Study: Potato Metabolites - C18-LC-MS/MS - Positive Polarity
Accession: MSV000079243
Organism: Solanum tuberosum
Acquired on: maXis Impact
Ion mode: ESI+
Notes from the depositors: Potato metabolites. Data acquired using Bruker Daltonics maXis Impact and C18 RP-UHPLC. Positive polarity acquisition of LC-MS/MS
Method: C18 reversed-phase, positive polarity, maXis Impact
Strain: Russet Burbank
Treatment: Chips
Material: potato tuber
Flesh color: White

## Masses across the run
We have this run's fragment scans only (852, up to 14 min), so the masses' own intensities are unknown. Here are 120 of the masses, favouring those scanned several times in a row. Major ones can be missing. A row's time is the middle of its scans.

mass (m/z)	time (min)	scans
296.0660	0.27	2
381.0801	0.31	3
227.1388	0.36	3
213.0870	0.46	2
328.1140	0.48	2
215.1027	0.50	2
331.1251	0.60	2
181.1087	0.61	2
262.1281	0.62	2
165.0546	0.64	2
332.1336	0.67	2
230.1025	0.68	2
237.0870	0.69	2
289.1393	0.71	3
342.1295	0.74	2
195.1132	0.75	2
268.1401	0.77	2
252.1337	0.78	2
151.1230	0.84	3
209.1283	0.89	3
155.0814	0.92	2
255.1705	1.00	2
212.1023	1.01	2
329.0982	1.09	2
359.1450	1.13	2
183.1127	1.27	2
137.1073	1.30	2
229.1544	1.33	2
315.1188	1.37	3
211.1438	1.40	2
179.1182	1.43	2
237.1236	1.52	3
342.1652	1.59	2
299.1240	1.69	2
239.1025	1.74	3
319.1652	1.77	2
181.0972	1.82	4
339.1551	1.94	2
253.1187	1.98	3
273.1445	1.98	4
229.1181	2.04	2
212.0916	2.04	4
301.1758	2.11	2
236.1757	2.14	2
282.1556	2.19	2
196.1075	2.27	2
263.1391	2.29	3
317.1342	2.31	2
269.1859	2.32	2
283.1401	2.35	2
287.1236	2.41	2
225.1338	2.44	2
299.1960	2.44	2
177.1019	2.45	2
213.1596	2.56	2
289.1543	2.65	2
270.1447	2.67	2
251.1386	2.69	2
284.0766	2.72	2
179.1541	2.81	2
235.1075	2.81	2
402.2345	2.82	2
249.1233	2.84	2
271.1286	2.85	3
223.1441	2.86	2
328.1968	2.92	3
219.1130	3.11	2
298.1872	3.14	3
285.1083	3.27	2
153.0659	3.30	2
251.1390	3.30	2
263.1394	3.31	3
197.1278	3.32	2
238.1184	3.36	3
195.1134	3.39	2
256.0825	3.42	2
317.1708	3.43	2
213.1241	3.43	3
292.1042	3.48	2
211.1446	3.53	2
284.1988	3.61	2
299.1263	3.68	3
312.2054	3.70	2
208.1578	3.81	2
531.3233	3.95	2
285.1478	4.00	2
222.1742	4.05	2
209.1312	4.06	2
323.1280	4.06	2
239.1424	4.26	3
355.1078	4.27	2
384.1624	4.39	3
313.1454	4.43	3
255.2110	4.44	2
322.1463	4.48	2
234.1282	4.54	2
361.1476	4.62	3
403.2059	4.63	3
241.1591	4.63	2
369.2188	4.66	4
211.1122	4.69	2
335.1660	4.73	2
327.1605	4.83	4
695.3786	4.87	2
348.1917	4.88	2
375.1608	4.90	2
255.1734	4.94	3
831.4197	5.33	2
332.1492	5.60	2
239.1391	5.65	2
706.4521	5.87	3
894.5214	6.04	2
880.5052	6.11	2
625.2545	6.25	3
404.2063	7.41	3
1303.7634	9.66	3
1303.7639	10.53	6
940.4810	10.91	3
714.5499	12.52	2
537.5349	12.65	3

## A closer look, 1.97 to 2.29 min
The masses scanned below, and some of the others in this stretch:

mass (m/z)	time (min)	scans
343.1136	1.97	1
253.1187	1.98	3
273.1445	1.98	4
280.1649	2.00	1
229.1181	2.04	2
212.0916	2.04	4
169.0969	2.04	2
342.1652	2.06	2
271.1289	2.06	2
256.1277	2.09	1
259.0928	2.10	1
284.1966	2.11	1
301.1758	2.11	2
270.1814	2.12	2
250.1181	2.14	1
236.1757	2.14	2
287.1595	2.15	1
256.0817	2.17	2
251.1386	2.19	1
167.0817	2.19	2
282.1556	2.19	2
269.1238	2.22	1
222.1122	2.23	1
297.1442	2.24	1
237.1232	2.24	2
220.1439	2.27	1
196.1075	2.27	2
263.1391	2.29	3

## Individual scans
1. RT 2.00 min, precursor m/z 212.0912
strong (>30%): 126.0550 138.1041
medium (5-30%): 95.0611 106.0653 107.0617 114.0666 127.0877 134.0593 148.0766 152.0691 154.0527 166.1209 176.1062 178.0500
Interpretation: Composition C10H14NO4+; not identified further.

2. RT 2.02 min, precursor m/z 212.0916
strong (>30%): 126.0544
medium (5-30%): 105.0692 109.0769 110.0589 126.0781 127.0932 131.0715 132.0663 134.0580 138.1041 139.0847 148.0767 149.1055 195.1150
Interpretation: Best ion formula, uncertain: C10H14NO4+.
Assigned peaks: 148.0767 C9H10NO+ (loss of CH2O2 + H2O); 132.0663 C5H10NO3+ (loss of C5H4O); 126.0544 C6H8NO2+ (loss of C4H6O2); 110.0589 C6H8NO+; 105.0692 C8H9+

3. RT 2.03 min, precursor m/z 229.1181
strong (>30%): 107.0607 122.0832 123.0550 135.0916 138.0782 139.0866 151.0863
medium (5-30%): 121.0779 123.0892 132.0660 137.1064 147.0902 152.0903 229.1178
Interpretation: C10H17N2O4+; most likely C10H16N2O4 as [M+H]+. No structure assigned. Class: Diazines.
Candidates for C10H16N2O4 [M+H]+, with the chance of each: 1-(5-ethylpyrazin-2-yl)butane-1,2,3,4-tetrol, CCc1cnc(C(O)C(O)C(O)CO)cn1 (0.18); 1-(6-ethylpyrazin-2-yl)butane-1,2,3,4-tetrol, CCc1cncc(C(O)C(O)C(O)CO)n1 (0.14); 1-(5,6-dimethylpyrazin-2-yl)butane-1,2,3,4-tetrol, Cc1ncc(C(O)C(O)C(O)CO)nc1C (0.04); other (0.64)
Assigned peaks: 229.1178 C10H17N2O4+ (precursor); 151.0863 C8H11N2O+ (loss of C2H6O3); 139.0866 C7H11N2O+ (loss of C3H6O3); 138.0782 C7H10N2O+•; 137.1064 C8H13N2+ (loss of C2H4O4); 132.0660 C5H10NO3+ (loss of C5H7NO); 123.0550 C6H7N2O+; 122.0832 C7H10N2+•; 107.0607 C6H7N2+

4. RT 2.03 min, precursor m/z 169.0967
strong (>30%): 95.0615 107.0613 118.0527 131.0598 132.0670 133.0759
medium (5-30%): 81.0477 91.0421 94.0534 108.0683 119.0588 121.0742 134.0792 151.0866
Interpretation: C8H13N2O2+; most likely C8H12N2O2 as [M+H]+. No structure assigned. Class: Diazines.
Assigned peaks: 151.0866 C8H11N2O+ (loss of H2O); 133.0759 C8H9N2+ (loss of 2 H2O); 132.0670 C8H8N2+•; 118.0527 C7H6N2+•; 108.0683 C6H8N2+•; 107.0613 C6H7N2+ (loss of C2H6O2); 95.0615 C5H7N2+ (loss of C3H6O2); 94.0534 C5H6N2+•; 91.0421 C6H5N+•

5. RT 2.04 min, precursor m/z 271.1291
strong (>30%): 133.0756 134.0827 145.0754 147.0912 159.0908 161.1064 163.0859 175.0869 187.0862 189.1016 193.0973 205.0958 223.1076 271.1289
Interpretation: C12H19N2O5+; most likely C12H18N2O5 as [M+H]+. No structure assigned.
Candidates, with the chance of each: OCC(O)C=Cc1cnc(CC(O)C(O)CO)cn1 as [M+H]+ (0.43); 4-[6-(2,3,4-trihydroxybutyl)pyrazin-2-yl]butane-1,2,3-triol, OCC(O)C(O)Cc1cncc(CC(O)C(O)CO)n1 as [M+H-H2O]+ (0.06); other (0.51)
Assigned peaks: 271.1289 C12H19N2O5+ (precursor); 223.1076 C11H15N2O3+ (loss of CH4O2); 205.0958 C11H13N2O2+; 193.0973 C10H13N2O2+ (loss of C2H6O3); 189.1016 C11H13N2O+; 187.0862 C11H11N2O+; 175.0869 C10H11N2O+; 163.0859 C9H11N2O+; 161.1064 C10H13N2+; 159.0908 C10H11N2+; 145.0754 C9H9N2+; 134.0827 C8H10N2+•; 133.0756 C8H9N2+

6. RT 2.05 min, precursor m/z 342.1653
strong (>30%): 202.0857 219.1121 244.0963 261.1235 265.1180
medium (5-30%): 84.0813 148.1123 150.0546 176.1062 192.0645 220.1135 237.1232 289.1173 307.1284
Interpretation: Best ion formula, uncertain: C15H24N3O6+.
Assigned peaks: 307.1284 C15H19N2O5+ (loss of H2O + NH3); 289.1173 C15H17N2O4+ (loss of 2 H2O + NH3); 265.1180 C13H17N2O4+ (loss of C2H7NO2); 261.1235 C14H17N2O3+; 244.0963 C14H14NO3+; 237.1232 C12H17N2O3+; 219.1121 C12H15N2O2+; 202.0857 C12H12NO2+; 192.0645 C10H10NO3+; 176.1062 C11H14NO+; 150.0546 C8H8NO2+; 148.1123 C10H14N+; 84.0813 C5H10N+

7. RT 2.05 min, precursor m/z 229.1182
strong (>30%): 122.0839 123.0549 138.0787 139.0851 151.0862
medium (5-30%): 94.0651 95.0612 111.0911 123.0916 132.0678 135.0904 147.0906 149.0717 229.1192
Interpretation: C10H17N2O4+; most likely C10H16N2O4 as [M+H]+. No structure assigned. Class: Diazines.
Candidates for C10H16N2O4 [M+H]+, with the chance of each: 1-(5-ethylpyrazin-2-yl)butane-1,2,3,4-tetrol, CCc1cnc(C(O)C(O)C(O)CO)cn1 (0.18); 1-(6-ethylpyrazin-2-yl)butane-1,2,3,4-tetrol, CCc1cncc(C(O)C(O)C(O)CO)n1 (0.14); 1-(5,6-dimethylpyrazin-2-yl)butane-1,2,3,4-tetrol, Cc1ncc(C(O)C(O)C(O)CO)nc1C (0.04); other (0.64)
Assigned peaks: 229.1192 C10H17N2O4+ (precursor); 151.0862 C8H11N2O+ (loss of C2H6O3); 149.0717 C8H9N2O+; 138.0787 C7H10N2O+•; 132.0678 C8H8N2+•; 123.0916 C7H11N2+; 123.0549 C6H7N2O+; 122.0839 C7H10N2+•; 111.0911 C6H11N2+; 95.0612 C5H7N2+; 94.0651 C6H8N+

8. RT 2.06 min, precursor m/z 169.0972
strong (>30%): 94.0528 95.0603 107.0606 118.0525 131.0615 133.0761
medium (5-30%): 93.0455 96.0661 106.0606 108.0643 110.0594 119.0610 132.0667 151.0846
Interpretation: C8H13N2O2+; most likely C8H12N2O2 as [M+H]+. No structure assigned. Class: Diazines.
Assigned peaks: 133.0761 C8H9N2+ (loss of 2 H2O); 119.0610 C7H7N2+; 118.0525 C7H6N2+•; 110.0594 C6H8NO+ (loss of C2H5NO); 107.0606 C6H7N2+ (loss of C2H6O2); 95.0603 C5H7N2+ (loss of C3H6O2); 94.0528 C5H6N2+•; 93.0455 C5H5N2+ (loss of C3H8O2)

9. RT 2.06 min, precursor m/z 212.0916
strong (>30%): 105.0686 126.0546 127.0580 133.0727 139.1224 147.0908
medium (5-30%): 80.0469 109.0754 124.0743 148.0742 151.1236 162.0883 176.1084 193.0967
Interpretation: C10H14NO4+; most likely C10H13NO4 as [M+H]+. No structure assigned. Some main peaks are unassigned, so the spectrum may be mixed.

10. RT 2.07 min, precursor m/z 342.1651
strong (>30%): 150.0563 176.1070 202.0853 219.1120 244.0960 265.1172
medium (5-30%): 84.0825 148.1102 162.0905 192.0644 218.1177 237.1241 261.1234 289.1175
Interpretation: Best ion formula, uncertain: C15H24N3O6+.
Assigned peaks: 289.1175 C15H17N2O4+ (loss of 2 H2O + NH3); 265.1172 C13H17N2O4+ (loss of C2H7NO2); 261.1234 C14H17N2O3+; 244.0960 C14H14NO3+; 237.1241 C12H17N2O3+; 219.1120 C12H15N2O2+; 218.1177 C13H16NO2+; 202.0853 C12H12NO2+; 192.0644 C10H10NO3+; 176.1070 C11H14NO+; 162.0905 C10H12NO+

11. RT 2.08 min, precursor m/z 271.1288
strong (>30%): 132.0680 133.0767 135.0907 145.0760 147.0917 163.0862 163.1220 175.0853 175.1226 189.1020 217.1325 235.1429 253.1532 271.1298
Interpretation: C12H19N2O5+; most likely C12H18N2O5 as [M+H]+. No structure assigned.
Candidates for C12H18N2O5 [M+H]+, with the chance of each: OCC(O)C=Cc1cnc(CC(O)C(O)CO)cn1 (0.18); other (0.82)
Assigned peaks: 271.1298 C12H19N2O5+ (precursor); 189.1020 C11H13N2O+; 175.1226 C11H15N2+ (loss of CH4O5); 175.0853 C10H11N2O+; 163.1220 C10H15N2+; 163.0862 C9H11N2O+; 145.0760 C9H9N2+; 133.0767 C8H9N2+; 132.0680 C8H8N2+•

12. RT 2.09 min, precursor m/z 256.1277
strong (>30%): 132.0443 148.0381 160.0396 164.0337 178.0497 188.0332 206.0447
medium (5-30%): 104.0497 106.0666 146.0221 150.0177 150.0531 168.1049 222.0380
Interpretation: Small ions: 104.0497 C7H6N+.

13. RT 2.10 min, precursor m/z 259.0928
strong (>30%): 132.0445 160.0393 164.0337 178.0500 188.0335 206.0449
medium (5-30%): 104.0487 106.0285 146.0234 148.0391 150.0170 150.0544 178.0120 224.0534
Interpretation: Composition C10H15N2O6+; not identified further.
Assigned peaks: 206.0449 C10H8NO4+ (loss of 2 H2O + NH3); 188.0335 C10H6NO3+; 178.0500 C9H8NO3+; 164.0337 C8H6NO3+; 160.0393 C9H6NO2+; 150.0544 C8H8NO2+; 148.0391 C8H6NO2+; 132.0445 C8H6NO+; 106.0285 C6H4NO+; 104.0487 C7H6N+

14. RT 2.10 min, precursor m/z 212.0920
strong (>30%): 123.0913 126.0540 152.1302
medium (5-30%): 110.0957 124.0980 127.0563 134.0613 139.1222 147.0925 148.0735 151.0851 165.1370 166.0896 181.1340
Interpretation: C10H14NO4+; most likely C10H13NO4 as [M+H]+. No structure assigned.

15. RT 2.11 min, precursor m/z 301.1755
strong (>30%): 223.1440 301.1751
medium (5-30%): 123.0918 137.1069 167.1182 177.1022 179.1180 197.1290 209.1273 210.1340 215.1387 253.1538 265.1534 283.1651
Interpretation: Formula C14H24N2O5 ([M+H]+), rings plus double bonds: 4. No structure assigned.
Assigned peaks: 301.1751 C14H25N2O5+ (precursor); 283.1651 C14H23N2O4+ (loss of H2O); 265.1534 C14H21N2O3+ (loss of 2 H2O); 253.1538 C13H21N2O3+ (loss of CH4O2); 223.1440 C12H19N2O2+ (loss of C2H6O3); 215.1387 C10H19N2O3+ (loss of C4H6O2); 210.1340 C8H20NO5+ (loss of C6H5N); 209.1273 C11H17N2O2+ (loss of C3H8O3); 197.1290 C10H17N2O2+; 179.1180 C10H15N2O+; 167.1182 C9H15N2O+; 137.1069 C8H13N2+; 123.0918 C7H11N2+

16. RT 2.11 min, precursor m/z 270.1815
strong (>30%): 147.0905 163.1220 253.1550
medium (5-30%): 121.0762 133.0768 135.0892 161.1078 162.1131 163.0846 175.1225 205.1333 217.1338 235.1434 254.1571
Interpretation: Best ion formula, uncertain: C13H24N3O3+.
Assigned peaks: 253.1550 C13H21N2O3+ (loss of NH3); 235.1434 C13H19N2O2+ (loss of H2O + NH3); 217.1338 C13H17N2O+ (loss of 2 H2O + NH3); 205.1333 C12H17N2O+; 175.1225 C11H15N2+; 163.1220 C10H15N2+; 162.1131 C7H16NO3+; 161.1078 C10H13N2+; 133.0768 C8H9N2+; 121.0762 C7H9N2+

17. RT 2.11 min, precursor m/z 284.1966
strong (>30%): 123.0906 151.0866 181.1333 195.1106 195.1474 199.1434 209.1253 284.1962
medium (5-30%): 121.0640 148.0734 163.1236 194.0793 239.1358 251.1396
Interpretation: Best ion formula, uncertain: C14H26N3O3+. Some main peaks are unassigned, so the spectrum may be mixed.

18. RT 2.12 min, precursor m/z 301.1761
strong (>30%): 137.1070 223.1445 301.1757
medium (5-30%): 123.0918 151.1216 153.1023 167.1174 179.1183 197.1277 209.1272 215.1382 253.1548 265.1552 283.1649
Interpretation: Formula C14H24N2O5 ([M+H]+), rings plus double bonds: 4. No structure assigned.
Assigned peaks: 301.1757 C14H25N2O5+ (precursor); 283.1649 C14H23N2O4+ (loss of H2O); 265.1552 C14H21N2O3+ (loss of 2 H2O); 253.1548 C13H21N2O3+ (loss of CH4O2); 223.1445 C12H19N2O2+ (loss of C2H6O3); 215.1382 C10H19N2O3+ (loss of C4H6O2); 209.1272 C11H17N2O2+ (loss of C3H8O3); 197.1277 C10H17N2O2+; 179.1183 C10H15N2O+; 167.1174 C9H15N2O+; 153.1023 C8H13N2O+; 151.1216 C9H15N2+; 137.1070 C8H13N2+; 123.0918 C7H11N2+

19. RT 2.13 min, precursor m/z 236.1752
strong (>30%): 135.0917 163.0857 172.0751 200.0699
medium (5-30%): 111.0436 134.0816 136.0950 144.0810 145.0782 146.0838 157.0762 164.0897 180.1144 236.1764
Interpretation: No confident match or formula.

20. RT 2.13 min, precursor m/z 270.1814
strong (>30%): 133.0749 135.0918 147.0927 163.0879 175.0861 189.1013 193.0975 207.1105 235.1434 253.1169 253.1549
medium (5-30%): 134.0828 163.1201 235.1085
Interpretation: Best ion formula, uncertain: C13H24N3O3+.
Assigned peaks: 253.1549 C13H21N2O3+ (loss of NH3); 235.1434 C13H19N2O2+ (loss of H2O + NH3); 193.0975 C10H13N2O2+; 189.1013 C11H13N2O+; 175.0861 C10H11N2O+; 134.0828 C8H10N2+•; 133.0749 C8H9N2+

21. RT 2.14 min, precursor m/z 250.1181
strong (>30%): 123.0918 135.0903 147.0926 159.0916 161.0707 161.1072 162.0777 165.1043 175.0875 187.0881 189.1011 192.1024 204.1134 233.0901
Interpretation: C12H16N3O3+; most likely C12H15N3O3 as [M+H]+. No structure assigned.
Assigned peaks: 233.0901 C12H13N2O3+ (loss of NH3); 204.1134 C11H14N3O+ (loss of CH2O2); 192.1024 C11H14NO2+ (loss of CH2N2O); 189.1011 C11H13N2O+ (loss of CH3NO2); 175.0875 C10H11N2O+ (loss of C2H5NO2); 162.0777 C9H10N2O+•; 161.1072 C10H13N2+ (loss of C2H3NO3); 161.0707 C9H9N2O+ (loss of C3H7NO2); 159.0916 C10H11N2+ (loss of C2H5NO3); 123.0918 C7H11N2+

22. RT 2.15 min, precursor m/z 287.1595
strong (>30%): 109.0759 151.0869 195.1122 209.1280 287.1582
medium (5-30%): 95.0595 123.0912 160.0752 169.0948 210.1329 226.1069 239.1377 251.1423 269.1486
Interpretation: Best ion formula, uncertain: C13H23N2O5+.
Assigned peaks: 287.1582 C13H23N2O5+ (precursor); 269.1486 C13H21N2O4+ (loss of H2O); 239.1377 C12H19N2O3+ (loss of CH4O2); 226.1069 C11H16NO4+ (loss of C2H7NO); 209.1280 C11H17N2O2+ (loss of C2H6O3); 195.1122 C10H15N2O2+ (loss of C3H8O3); 160.0752 C10H10NO+; 151.0869 C8H11N2O+; 123.0912 C7H11N2+; 109.0759 C6H9N2+; 95.0595 C5H7N2+

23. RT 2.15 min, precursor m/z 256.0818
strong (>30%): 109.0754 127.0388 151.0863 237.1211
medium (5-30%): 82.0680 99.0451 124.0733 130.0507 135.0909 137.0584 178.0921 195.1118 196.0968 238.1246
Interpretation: Best ion formula, uncertain: C11H14NO6+. Some main peaks are unassigned, so the spectrum may be mixed.

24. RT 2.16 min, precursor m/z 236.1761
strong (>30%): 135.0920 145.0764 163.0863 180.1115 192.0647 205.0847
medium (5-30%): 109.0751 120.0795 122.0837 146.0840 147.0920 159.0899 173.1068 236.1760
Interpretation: Not annotated.

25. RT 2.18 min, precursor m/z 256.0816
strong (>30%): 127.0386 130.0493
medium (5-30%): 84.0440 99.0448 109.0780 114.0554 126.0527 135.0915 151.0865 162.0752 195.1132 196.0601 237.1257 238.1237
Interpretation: Composition C11H14NO6+; not identified further.
Assigned peaks: 196.0601 C9H10NO4+ (loss of C2H4O2); 130.0493 C5H8NO3+; 127.0386 C6H7O3+; 114.0554 C5H8NO2+; 99.0448 C5H7O2+; 84.0440 C4H6NO+

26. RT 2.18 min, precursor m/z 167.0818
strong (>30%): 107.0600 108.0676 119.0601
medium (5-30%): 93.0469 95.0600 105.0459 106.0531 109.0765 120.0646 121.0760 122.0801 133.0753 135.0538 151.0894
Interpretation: C8H11N2O2+; most likely C8H10N2O2 as [M+H]+. No structure assigned.
Candidates for C8H10N2O2 [M+H]+, with the chance of each: [(7S)-7,8-dihydro-5H-pyrano[3,4-b]pyrazin-7-yl]methanol, OCC1Cc2nccnc2CO1 (0.17); 5,7,8,9-tetrahydrooxepino[3,4-b]pyrazin-8-ol, OC1COCc2nccnc2C1 (0.17); other (0.66)
Assigned peaks: 121.0760 C7H9N2+ (loss of CH2O2); 119.0601 C7H7N2+ (loss of CH4O2); 109.0765 C6H9N2+ (loss of C2H2O2); 108.0676 C6H8N2+•; 107.0600 C6H7N2+ (loss of C2H4O2); 106.0531 C6H6N2+•; 105.0459 C6H5N2+ (loss of C2H6O2); 95.0600 C5H7N2+ (loss of C3H4O2)

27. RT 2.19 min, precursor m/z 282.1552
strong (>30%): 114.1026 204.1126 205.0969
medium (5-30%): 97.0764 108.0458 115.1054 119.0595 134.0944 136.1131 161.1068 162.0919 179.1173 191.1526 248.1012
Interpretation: Small ions: 161.1068 C10H13N2+, 136.1131 C9H14N+, 97.0764 C5H9N2+. Candidate ion formulas, none certain: C12H20N5O3+, score 0.11.

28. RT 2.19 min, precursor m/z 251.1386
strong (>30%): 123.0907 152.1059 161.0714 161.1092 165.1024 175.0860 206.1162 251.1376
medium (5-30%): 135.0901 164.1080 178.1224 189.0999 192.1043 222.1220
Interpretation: Best ion formula, uncertain: C13H19N2O3+.
Assigned peaks: 251.1376 C13H19N2O3+ (precursor); 206.1162 C12H16NO2+ (loss of CH3NO); 178.1224 C11H16NO+ (loss of C2H3NO2); 175.0860 C10H11N2O+ (loss of C3H8O2); 165.1024 C9H13N2O+ (loss of C4H6O2); 164.1080 C10H14NO+ (loss of C3H5NO2); 161.0714 C9H9N2O+ (loss of C4H10O2); 152.1059 C9H14NO+ (loss of C4H5NO2); 123.0907 C7H11N2+

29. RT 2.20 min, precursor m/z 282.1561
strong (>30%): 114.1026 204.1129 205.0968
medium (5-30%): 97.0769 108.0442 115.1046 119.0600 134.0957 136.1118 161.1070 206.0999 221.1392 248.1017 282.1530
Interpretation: Small ions: 161.1070 C10H13N2+, 136.1118 C9H14N+, 119.0600 C7H7N2+, 97.0769 C5H9N2+. Candidate ion formulas, none certain: C12H20N5O3+, score 0.19.

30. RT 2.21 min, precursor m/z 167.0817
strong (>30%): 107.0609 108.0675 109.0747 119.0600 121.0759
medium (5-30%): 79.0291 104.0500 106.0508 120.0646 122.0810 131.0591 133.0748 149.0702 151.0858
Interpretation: C8H11N2O2+; most likely C8H10N2O2 as [M+H]+. No structure assigned.
Candidates for C8H10N2O2 [M+H]+, with the chance of each: [(7S)-7,8-dihydro-5H-pyrano[3,4-b]pyrazin-7-yl]methanol, OCC1Cc2nccnc2CO1 (0.17); 5,7,8,9-tetrahydrooxepino[3,4-b]pyrazin-8-ol, OC1COCc2nccnc2C1 (0.17); other (0.66)
Assigned peaks: 149.0702 C8H9N2O+ (loss of H2O); 131.0591 C8H7N2+ (loss of 2 H2O); 121.0759 C7H9N2+ (loss of CH2O2); 119.0600 C7H7N2+ (loss of CH4O2); 109.0747 C6H9N2+ (loss of C2H2O2); 108.0675 C6H8N2+•; 107.0609 C6H7N2+ (loss of C2H4O2); 104.0500 C7H6N+ (loss of CH5NO2); 79.0291 C4H3N2+ (loss of C4H8O2)

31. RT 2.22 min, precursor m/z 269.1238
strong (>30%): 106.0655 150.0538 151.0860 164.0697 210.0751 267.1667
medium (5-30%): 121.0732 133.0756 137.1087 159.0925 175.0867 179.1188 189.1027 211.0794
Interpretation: Small ions: 133.0756 C8H9N2+, 106.0655 C7H8N+.

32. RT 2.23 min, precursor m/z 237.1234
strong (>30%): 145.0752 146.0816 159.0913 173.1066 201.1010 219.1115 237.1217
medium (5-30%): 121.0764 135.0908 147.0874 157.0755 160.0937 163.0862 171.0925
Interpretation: Composition C12H17N2O3+; not identified further.
Assigned peaks: 237.1217 C12H17N2O3+ (precursor); 219.1115 C12H15N2O2+ (loss of H2O); 201.1010 C12H13N2O+ (loss of 2 H2O); 173.1066 C11H13N2+ (loss of CH2O2 + H2O); 171.0925 C11H11N2+; 163.0862 C9H11N2O+ (loss of C3H6O2); 159.0913 C10H11N2+ (loss of C2H6O3); 157.0755 C10H9N2+; 146.0816 C6H12NO3+ (loss of C6H5N); 145.0752 C9H9N2+ (loss of C3H8O3); 121.0764 C7H9N2+

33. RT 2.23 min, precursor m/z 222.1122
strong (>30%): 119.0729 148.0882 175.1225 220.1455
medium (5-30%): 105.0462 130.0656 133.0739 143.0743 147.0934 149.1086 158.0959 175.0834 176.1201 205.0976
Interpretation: C12H16NO3+; most likely C12H15NO3 as [M+H]+. No structure assigned. Some main peaks are unassigned, so the spectrum may be mixed.

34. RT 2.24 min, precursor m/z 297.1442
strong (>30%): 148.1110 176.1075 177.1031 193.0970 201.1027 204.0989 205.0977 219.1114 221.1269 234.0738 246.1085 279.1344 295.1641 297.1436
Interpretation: Best ion formula, uncertain: C14H21N2O5+.
Assigned peaks: 297.1436 C14H21N2O5+ (precursor); 279.1344 C14H19N2O4+ (loss of H2O); 221.1269 C12H17N2O2+ (loss of C2H4O3); 219.1114 C12H15N2O2+ (loss of C2H6O3); 205.0977 C11H13N2O2+ (loss of C3H8O3); 201.1027 C12H13N2O+; 193.0970 C10H13N2O2+; 177.1031 C10H13N2O+; 176.1075 C11H14NO+; 148.1110 C10H14N+

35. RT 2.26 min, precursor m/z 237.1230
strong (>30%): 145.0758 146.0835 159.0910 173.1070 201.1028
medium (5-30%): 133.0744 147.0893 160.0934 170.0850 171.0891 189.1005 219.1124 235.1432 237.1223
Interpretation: C12H17N2O3+; most likely C12H16N2O3 as [M+H]+. No structure assigned.
Assigned peaks: 237.1223 C12H17N2O3+ (precursor); 219.1124 C12H15N2O2+ (loss of H2O); 201.1028 C12H13N2O+ (loss of 2 H2O); 173.1070 C11H13N2+ (loss of CH2O2 + H2O); 170.0850 C11H10N2+•; 159.0910 C10H11N2+ (loss of C2H6O3); 146.0835 C9H10N2+•; 145.0758 C9H9N2+ (loss of C3H8O3)

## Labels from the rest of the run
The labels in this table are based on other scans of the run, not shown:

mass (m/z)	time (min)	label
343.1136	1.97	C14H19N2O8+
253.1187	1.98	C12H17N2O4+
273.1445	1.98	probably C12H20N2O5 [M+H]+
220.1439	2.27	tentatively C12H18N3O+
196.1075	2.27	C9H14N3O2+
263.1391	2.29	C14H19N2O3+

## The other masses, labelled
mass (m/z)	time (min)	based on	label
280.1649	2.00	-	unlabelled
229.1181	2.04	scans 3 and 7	probably C10H16N2O4 [M+H]+
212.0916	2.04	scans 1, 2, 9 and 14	probably C10H13NO4 [M+H]+ (the spectrum may be mixed)
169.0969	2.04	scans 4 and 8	probably C8H12N2O2 [M+H]+
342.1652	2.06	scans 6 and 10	tentatively C15H24N3O6+
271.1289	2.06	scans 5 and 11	probably C12H18N2O5 [M+H]+
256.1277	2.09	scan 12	unlabelled
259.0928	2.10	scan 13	C10H15N2O6+
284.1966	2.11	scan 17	tentatively C14H26N3O3+ (the spectrum may be mixed)
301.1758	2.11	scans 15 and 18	probably C14H24N2O5 [M+H]+
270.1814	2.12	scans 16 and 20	tentatively C13H24N3O3+
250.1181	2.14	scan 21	probably C12H15N3O3 [M+H]+
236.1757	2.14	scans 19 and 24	unlabelled
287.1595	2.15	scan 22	tentatively C13H23N2O5+
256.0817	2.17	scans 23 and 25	tentatively C11H14NO6+ (the spectrum may be mixed)
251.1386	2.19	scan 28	tentatively C13H19N2O3+
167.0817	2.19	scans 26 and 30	probably C8H10N2O2 [M+H]+
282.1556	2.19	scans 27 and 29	unlabelled
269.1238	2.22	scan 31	unlabelled
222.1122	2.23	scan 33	probably C12H15NO3 [M+H]+ (the spectrum may be mixed)
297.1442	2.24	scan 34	tentatively C14H21N2O5+
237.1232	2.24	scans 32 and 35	probably C12H16N2O3 [M+H]+